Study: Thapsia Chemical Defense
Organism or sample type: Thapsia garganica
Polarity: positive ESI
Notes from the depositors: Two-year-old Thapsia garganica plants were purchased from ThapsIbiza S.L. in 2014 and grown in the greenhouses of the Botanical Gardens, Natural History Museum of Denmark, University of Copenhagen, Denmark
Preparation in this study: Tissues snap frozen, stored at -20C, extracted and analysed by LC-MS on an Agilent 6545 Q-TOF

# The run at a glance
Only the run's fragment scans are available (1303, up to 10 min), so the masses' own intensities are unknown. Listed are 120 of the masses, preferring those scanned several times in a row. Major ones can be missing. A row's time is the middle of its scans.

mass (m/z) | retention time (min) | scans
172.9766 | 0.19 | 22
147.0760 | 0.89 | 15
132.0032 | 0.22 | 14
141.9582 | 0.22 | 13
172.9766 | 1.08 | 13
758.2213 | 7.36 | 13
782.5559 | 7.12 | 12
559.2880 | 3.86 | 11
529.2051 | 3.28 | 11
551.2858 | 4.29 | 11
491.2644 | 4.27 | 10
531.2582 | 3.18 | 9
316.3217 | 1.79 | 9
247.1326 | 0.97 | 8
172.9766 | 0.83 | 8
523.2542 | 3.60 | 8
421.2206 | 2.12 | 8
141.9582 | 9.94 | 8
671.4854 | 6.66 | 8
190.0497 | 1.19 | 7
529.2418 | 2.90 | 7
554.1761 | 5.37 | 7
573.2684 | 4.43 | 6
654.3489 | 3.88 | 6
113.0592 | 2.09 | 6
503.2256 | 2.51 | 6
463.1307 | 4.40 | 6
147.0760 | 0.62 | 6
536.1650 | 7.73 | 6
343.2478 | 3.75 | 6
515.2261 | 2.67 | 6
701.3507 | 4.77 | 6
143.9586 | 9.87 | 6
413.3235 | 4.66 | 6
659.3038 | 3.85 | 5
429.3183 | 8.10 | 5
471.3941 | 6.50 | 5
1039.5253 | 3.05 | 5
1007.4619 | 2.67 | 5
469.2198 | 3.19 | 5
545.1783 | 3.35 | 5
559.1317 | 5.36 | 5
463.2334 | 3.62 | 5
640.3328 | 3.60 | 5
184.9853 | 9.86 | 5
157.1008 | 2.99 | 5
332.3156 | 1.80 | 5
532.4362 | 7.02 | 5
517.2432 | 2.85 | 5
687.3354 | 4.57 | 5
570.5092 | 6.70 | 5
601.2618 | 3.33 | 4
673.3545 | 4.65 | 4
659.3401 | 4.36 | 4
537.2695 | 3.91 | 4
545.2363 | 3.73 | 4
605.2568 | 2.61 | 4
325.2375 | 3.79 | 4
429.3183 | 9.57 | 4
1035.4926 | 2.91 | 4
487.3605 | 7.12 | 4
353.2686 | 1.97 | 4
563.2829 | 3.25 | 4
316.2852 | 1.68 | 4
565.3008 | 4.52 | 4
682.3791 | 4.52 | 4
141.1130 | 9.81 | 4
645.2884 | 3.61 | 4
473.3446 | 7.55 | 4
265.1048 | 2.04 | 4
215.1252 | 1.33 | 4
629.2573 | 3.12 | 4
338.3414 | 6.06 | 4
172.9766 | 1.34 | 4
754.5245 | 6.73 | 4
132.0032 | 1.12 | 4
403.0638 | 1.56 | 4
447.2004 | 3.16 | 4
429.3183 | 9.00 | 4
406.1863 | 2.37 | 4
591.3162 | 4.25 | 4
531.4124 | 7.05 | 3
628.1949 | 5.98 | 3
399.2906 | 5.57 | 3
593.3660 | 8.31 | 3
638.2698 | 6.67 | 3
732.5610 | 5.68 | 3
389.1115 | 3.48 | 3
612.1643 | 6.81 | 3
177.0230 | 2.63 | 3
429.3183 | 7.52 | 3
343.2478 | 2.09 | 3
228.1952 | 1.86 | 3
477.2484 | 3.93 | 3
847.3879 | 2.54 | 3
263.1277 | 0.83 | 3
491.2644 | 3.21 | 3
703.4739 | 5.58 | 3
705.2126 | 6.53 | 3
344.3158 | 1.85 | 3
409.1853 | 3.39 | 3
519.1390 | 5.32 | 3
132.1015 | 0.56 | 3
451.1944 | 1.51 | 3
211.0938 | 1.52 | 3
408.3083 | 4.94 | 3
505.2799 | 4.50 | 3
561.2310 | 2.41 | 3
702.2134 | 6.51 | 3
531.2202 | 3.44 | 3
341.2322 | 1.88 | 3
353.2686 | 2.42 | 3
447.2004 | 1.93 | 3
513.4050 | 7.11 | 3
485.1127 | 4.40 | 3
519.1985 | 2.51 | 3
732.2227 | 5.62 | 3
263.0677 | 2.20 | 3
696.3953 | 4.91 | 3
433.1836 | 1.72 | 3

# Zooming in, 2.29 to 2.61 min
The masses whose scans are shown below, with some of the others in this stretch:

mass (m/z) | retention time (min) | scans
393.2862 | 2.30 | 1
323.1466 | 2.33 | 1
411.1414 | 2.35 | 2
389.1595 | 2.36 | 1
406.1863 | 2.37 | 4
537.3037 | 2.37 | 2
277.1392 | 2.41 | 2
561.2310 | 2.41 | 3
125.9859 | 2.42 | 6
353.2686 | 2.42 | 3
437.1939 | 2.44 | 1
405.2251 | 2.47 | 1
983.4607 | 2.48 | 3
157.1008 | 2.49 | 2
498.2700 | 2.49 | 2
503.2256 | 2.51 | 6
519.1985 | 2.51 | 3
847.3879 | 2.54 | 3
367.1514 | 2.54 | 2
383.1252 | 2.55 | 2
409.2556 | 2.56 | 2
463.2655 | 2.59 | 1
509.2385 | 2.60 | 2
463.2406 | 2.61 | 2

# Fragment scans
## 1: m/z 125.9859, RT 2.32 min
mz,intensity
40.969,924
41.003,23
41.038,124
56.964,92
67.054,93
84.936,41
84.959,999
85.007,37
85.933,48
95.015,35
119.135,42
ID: Reads as inorganic or metal-containing ion.

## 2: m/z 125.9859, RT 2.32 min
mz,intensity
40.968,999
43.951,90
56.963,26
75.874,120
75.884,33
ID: Reads as inorganic or metal-containing ion. This scan alone may not settle the call.

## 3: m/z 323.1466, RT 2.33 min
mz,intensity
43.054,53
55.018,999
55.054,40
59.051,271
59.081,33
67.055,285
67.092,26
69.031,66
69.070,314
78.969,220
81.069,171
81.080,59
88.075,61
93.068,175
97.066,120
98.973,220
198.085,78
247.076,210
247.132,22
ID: Ion formula probably C15H24NaO6+. This scan alone may not settle the call.
Ranked candidates for C15H24O6 [M+Na]+:
  0.25 2-[2-(2-prop-2-enoyloxypropoxy)propoxy]propyl prop-2-enoate, C=CC(=O)OCC(C)OCC(C)OCC(C)OC(=O)C=C
  0.04 C=CC(=O)OC(C)COCC(C)OCC(C)OC(=O)C=C
  0.03 C=CC(=O)OCCOCC(C)(C)COCCOC(=O)C=C
  0.68 not listed
Peak formulas, by exact mass:
  m/z 43.054 C3H7+
  m/z 55.018 C3H3O+
  m/z 69.031 C2H6NaO+
  m/z 69.070 C5H9+
  m/z 81.069 C6H9+
  m/z 97.066 C6H9O+

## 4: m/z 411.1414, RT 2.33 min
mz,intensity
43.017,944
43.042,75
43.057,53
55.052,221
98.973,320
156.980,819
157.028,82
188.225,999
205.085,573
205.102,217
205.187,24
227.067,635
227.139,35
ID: Ion formula probably C21H24NaO7+. This scan alone may not settle the call.
Peak formulas, by exact mass:
  m/z 43.017 C2H3O+
  m/z 205.085 C12H13O3+
  m/z 205.102 C16H13+
  m/z 227.067 C12H12NaO3+

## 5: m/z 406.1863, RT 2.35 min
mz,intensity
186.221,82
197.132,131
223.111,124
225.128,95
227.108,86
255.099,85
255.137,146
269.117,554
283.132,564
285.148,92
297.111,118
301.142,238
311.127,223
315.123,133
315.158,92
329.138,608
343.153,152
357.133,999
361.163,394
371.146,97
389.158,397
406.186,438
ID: Ion formula probably C21H28NO7+.
Ranked candidates for C21H24O7 [M+NH4]+:
  0.29 Basiliolide B, C=CC1(C)CCC2C(C)(C(=O)OC)C3C=C4C=C(OC)OC(=O)C1C42OC3=O
  0.13 COC(=O)C1C2C3(CCC(OC(C)=O)C2(C)C(=O)O3)C2=CCC3CC21CC3=O
  0.58 not listed
Peak formulas, by exact mass:
  m/z 197.132 C15H17+
  m/z 223.111 C16H15O+
  m/z 225.128 C16H17O+
  m/z 255.099 C16H15O3+
  m/z 255.137 C17H19O2+
  m/z 269.117 C17H17O3+
  m/z 283.132 C18H19O3+
  m/z 285.148 C18H21O3+
  m/z 297.111 C18H17O4+
  m/z 301.142 C18H21O4+
  m/z 311.127 C19H19O4+
  m/z 315.123 C18H19O5+ (C3H9NO2 lost)
  m/z 315.158 C19H23O4+ (C2H5NO3 lost)
  m/z 329.138 C19H21O5+ (C2H7NO2 lost)
  m/z 343.153 C20H23O5+ (CH5NO2 lost)
  m/z 357.133 C20H21O6+
  m/z 361.163 C20H25O6+ (CH3NO lost)
  m/z 371.146 C21H23O6+ (H2O + NH3 lost)
  m/z 389.158 C21H25O7+ (NH3 lost)
  m/z 406.186 C21H28NO7+ precursor

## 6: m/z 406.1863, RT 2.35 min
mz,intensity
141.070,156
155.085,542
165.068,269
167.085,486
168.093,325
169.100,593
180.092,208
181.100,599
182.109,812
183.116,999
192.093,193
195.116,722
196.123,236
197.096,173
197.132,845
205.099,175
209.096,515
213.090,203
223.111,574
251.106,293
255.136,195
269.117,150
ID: Likely calcium adduct ion: CaC17H34O8+.

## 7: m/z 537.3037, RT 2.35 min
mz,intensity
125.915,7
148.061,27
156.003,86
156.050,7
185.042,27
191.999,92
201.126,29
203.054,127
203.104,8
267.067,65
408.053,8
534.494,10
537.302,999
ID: Ion formula probably C27H46NaO9+. This scan alone may not settle the call.
Peak formulas, by exact mass:
  m/z 185.042 C6H10NaO5+
  m/z 203.054 C8H11O6+
  m/z 203.104 C11H16NaO2+
  m/z 267.067 C7H16NaO9+
  m/z 537.302 C27H46NaO9+ precursor

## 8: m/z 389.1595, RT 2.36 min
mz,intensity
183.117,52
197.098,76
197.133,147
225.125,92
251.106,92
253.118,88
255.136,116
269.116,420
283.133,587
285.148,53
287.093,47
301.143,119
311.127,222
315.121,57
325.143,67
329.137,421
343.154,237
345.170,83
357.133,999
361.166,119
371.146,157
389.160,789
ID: Ion formula probably C21H25O7+. This scan alone may not settle the call.
Peak formulas, by exact mass:
  m/z 183.117 C14H15+
  m/z 197.133 C15H17+
  m/z 251.106 C17H15O2+
  m/z 255.136 C17H19O2+
  m/z 269.116 C17H17O3+
  m/z 283.133 C18H19O3+
  m/z 285.148 C18H21O3+
  m/z 301.143 C18H21O4+ (C3H4O3 lost)
  m/z 311.127 C19H19O4+ (C2H6O3 lost)
  m/z 315.121 C18H19O5+ (C3H6O2 lost)
  m/z 325.143 C20H21O4+ (CH2O2 + H2O lost)
  m/z 329.137 C19H21O5+ (C2H4O2 lost)
  m/z 343.154 C20H23O5+ (CH2O2 lost)
  m/z 345.170 C20H25O5+ (CO2 lost)
  m/z 357.133 C20H21O6+ (CH4O lost)
  m/z 361.166 C20H25O6+ (CO lost)
  m/z 371.146 C21H23O6+ (H2O lost)
  m/z 389.160 C21H25O7+ precursor

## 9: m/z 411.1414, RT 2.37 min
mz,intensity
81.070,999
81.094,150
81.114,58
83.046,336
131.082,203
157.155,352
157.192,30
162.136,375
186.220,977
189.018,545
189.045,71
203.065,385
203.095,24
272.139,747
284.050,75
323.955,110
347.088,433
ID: Ion formula probably C21H24NaO7+. This scan alone may not settle the call.
Peak formulas, by exact mass:
  m/z 81.070 C6H9+
  m/z 83.046 C3H8NaO+

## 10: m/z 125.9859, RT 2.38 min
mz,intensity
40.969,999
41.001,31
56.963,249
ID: Reads as inorganic or metal-containing ion.

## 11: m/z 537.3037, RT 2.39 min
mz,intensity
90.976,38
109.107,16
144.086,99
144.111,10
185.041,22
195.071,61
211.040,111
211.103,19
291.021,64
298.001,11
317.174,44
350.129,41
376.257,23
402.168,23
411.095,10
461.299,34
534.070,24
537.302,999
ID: Ion formula probably C27H46NaO9+. This scan alone may not settle the call.

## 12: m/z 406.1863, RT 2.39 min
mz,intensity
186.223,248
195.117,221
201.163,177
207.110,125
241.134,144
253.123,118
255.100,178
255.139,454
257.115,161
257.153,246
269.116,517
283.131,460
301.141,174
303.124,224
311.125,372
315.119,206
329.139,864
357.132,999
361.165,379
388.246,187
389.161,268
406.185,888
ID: Ion formula probably C21H28NO7+.
Peak formulas, by exact mass:
  m/z 195.117 C15H15+
  m/z 201.163 C15H21+
  m/z 253.123 C17H17O2+
  m/z 255.100 C16H15O3+
  m/z 255.139 C17H19O2+
  m/z 257.115 C16H17O3+
  m/z 257.153 C17H21O2+
  m/z 269.116 C17H17O3+
  m/z 283.131 C18H19O3+
  m/z 301.141 C18H21O4+
  m/z 303.124 C20H17NO2+•
  m/z 329.139 C19H21O5+ (C2H7NO2 lost)
  m/z 357.132 C20H21O6+
  m/z 361.165 C20H25O6+ (CH3NO lost)
  m/z 389.161 C21H25O7+ (NH3 lost)
  m/z 406.185 C21H28NO7+ precursor

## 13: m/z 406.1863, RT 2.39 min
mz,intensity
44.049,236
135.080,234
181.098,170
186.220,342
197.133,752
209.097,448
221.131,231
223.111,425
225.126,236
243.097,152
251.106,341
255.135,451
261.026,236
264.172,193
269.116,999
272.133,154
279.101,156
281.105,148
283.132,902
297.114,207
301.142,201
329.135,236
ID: The ion is C21H28NO7+.
Peak formulas, by exact mass:
  m/z 135.080 C9H11O+
  m/z 197.133 C15H17+
  m/z 209.097 C15H13O+
  m/z 221.131 C17H17+
  m/z 223.111 C16H15O+
  m/z 225.126 C16H17O+
  m/z 255.135 C17H19O2+
  m/z 261.026 C12H7NO6+•
  m/z 264.172 C16H24O3+•
  m/z 269.116 C17H17O3+
  m/z 279.101 C18H15O3+
  m/z 283.132 C18H19O3+
  m/z 301.142 C18H21O4+
  m/z 329.135 C19H21O5+ (C2H7NO2 lost)

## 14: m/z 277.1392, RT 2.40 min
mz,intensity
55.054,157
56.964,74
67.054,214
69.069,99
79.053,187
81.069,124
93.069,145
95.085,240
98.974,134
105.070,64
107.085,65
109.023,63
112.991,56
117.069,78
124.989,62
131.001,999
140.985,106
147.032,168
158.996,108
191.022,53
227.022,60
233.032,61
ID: Ion formula probably C14H22NaO4+. This spectrum alone may not be enough to confirm it. Much of the strong signal is not assigned to this ion.

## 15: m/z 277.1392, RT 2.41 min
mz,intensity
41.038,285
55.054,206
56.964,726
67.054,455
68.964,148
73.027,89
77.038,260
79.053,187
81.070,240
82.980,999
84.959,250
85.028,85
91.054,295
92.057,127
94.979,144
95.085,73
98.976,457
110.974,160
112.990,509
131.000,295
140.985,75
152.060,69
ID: Ion formula probably C14H22NaO4+. This spectrum alone may not be enough to confirm it. Much of the strong signal is not assigned to this ion.

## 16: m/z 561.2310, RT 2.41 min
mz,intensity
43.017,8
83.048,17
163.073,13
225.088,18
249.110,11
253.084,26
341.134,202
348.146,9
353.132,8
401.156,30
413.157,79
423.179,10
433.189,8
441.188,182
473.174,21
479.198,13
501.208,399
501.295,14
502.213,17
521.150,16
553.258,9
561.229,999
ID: Ion formula probably C29H37O11+. This scan alone may not settle the call.
Peak formulas, by exact mass:
  m/z 83.048 C5H7O+
  m/z 253.084 C16H13O3+
  m/z 401.156 C22H25O7+
  m/z 413.157 C23H25O7+
  m/z 441.188 C25H29O7+
  m/z 501.208 C27H33O9+ (C2H4O2 lost)
  m/z 561.229 C29H37O11+ precursor

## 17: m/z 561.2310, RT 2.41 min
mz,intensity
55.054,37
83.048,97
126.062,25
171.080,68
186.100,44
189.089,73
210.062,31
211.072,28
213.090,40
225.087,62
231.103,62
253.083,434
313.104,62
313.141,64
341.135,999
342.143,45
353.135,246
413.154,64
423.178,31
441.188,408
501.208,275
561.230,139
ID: Ion formula probably C29H37O11+. This scan alone may not settle the call.
Peak formulas, by exact mass:
  m/z 83.048 C5H7O+
  m/z 171.080 C12H11O+
  m/z 189.089 C12H13O2+
  m/z 231.103 C14H15O3+
  m/z 313.141 C19H21O4+
  m/z 341.135 C20H21O5+
  m/z 353.135 C21H21O5+
  m/z 441.188 C25H29O7+
  m/z 501.208 C27H33O9+ (C2H4O2 lost)
  m/z 561.230 C29H37O11+ precursor

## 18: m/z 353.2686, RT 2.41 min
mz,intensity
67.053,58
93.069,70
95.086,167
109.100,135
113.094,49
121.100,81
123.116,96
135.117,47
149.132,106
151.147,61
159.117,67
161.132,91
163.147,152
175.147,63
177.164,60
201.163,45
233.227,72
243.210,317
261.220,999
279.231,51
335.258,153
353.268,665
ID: A weak lead: MG 18:3, C21H36O4, [M+H]+.
Peak formulas, by exact mass:
  m/z 67.053 C5H7+
  m/z 93.069 C7H9+
  m/z 95.086 C7H11+
  m/z 109.100 C8H13+
  m/z 121.100 C9H13+
  m/z 123.116 C9H15+
  m/z 135.117 C10H15+
  m/z 149.132 C11H17+
  m/z 151.147 C11H19+
  m/z 159.117 C12H15+
  m/z 161.132 C12H17+
  m/z 163.147 C12H19+
  m/z 175.147 C13H19+
  m/z 177.164 C13H21+
  m/z 233.227 C17H29+
  m/z 243.210 C18H27+
  m/z 261.220 C18H29O+ (C3H8O3 lost)
  m/z 279.231 C18H31O2+ (C3H6O2 lost)
  m/z 335.258 C21H35O3+ (H2O lost)
  m/z 353.268 C21H37O4+ precursor

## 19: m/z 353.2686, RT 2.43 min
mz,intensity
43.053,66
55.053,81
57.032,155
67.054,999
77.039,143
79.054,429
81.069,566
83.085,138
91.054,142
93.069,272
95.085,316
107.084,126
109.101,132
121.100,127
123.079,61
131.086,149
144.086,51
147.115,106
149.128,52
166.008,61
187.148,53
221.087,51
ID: Probably MG 18:3, C21H36O4, as [M+H]+.
Peak formulas, by exact mass:
  m/z 43.053 C3H7+
  m/z 55.053 C4H7+
  m/z 57.032 C3H5O+
  m/z 67.054 C5H7+
  m/z 77.039 C6H5+
  m/z 79.054 C6H7+
  m/z 81.069 C6H9+
  m/z 83.085 C6H11+
  m/z 91.054 C7H7+
  m/z 93.069 C7H9+
  m/z 95.085 C7H11+
  m/z 107.084 C8H11+
  m/z 109.101 C8H13+
  m/z 121.100 C9H13+
  m/z 123.079 C8H11O+
  m/z 131.086 C10H11+
  m/z 187.148 C14H19+

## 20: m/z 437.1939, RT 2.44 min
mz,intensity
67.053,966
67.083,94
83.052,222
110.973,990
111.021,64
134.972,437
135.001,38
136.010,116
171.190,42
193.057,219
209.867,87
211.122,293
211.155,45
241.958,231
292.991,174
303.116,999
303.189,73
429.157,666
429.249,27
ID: Ion formula probably C24H30NaO6+. This scan alone may not settle the call. Much of the strong signal is not assigned to this ion.

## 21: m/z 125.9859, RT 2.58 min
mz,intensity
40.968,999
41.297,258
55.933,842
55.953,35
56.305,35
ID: Reads as inorganic or metal-containing ion. This scan alone may not settle the call.

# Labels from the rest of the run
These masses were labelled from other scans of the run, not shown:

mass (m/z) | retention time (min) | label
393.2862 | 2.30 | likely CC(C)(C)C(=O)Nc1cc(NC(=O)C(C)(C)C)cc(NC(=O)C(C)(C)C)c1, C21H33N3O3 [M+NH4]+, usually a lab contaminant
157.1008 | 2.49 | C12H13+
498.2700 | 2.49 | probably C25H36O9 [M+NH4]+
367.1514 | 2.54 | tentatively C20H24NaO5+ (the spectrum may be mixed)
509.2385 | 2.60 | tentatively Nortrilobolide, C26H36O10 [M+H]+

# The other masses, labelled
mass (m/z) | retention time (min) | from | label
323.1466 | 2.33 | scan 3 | tentatively C15H24NaO6+
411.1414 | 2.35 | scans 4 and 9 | tentatively C21H24NaO7+
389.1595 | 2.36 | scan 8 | tentatively C21H25O7+
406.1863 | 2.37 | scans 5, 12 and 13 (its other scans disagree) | tentatively C21H28NO7+
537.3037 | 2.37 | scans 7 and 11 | tentatively C27H46NaO9+
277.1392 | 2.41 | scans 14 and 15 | tentatively C14H22NaO4+ (the spectrum may be mixed)
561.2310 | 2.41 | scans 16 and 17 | tentatively C29H37O11+
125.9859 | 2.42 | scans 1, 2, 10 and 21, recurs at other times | probably an inorganic or metal-containing ion (perhaps background, or a peak's tail)
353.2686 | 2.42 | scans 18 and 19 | likely MG 18:3, C21H36O4 [M+H]+
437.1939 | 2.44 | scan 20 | tentatively C24H30NaO6+ (the spectrum may be mixed)
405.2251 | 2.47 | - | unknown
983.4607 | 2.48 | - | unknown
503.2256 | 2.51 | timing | probably [M+Na]+ of the molecule that gives 498.2700 (C25H36O9)
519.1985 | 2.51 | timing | probably [M+K]+ of the molecule that gives 498.2700 (C25H36O9)
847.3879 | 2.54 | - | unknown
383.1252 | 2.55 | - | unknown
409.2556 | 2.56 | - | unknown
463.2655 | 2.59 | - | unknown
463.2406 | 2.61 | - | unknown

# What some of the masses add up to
- At 2.49 min, 3 masses probably come from one molecule, C25H36O9: 498.2700 [M+NH4]+, 503.2256 [M+Na]+ and 519.1985 [M+K]+.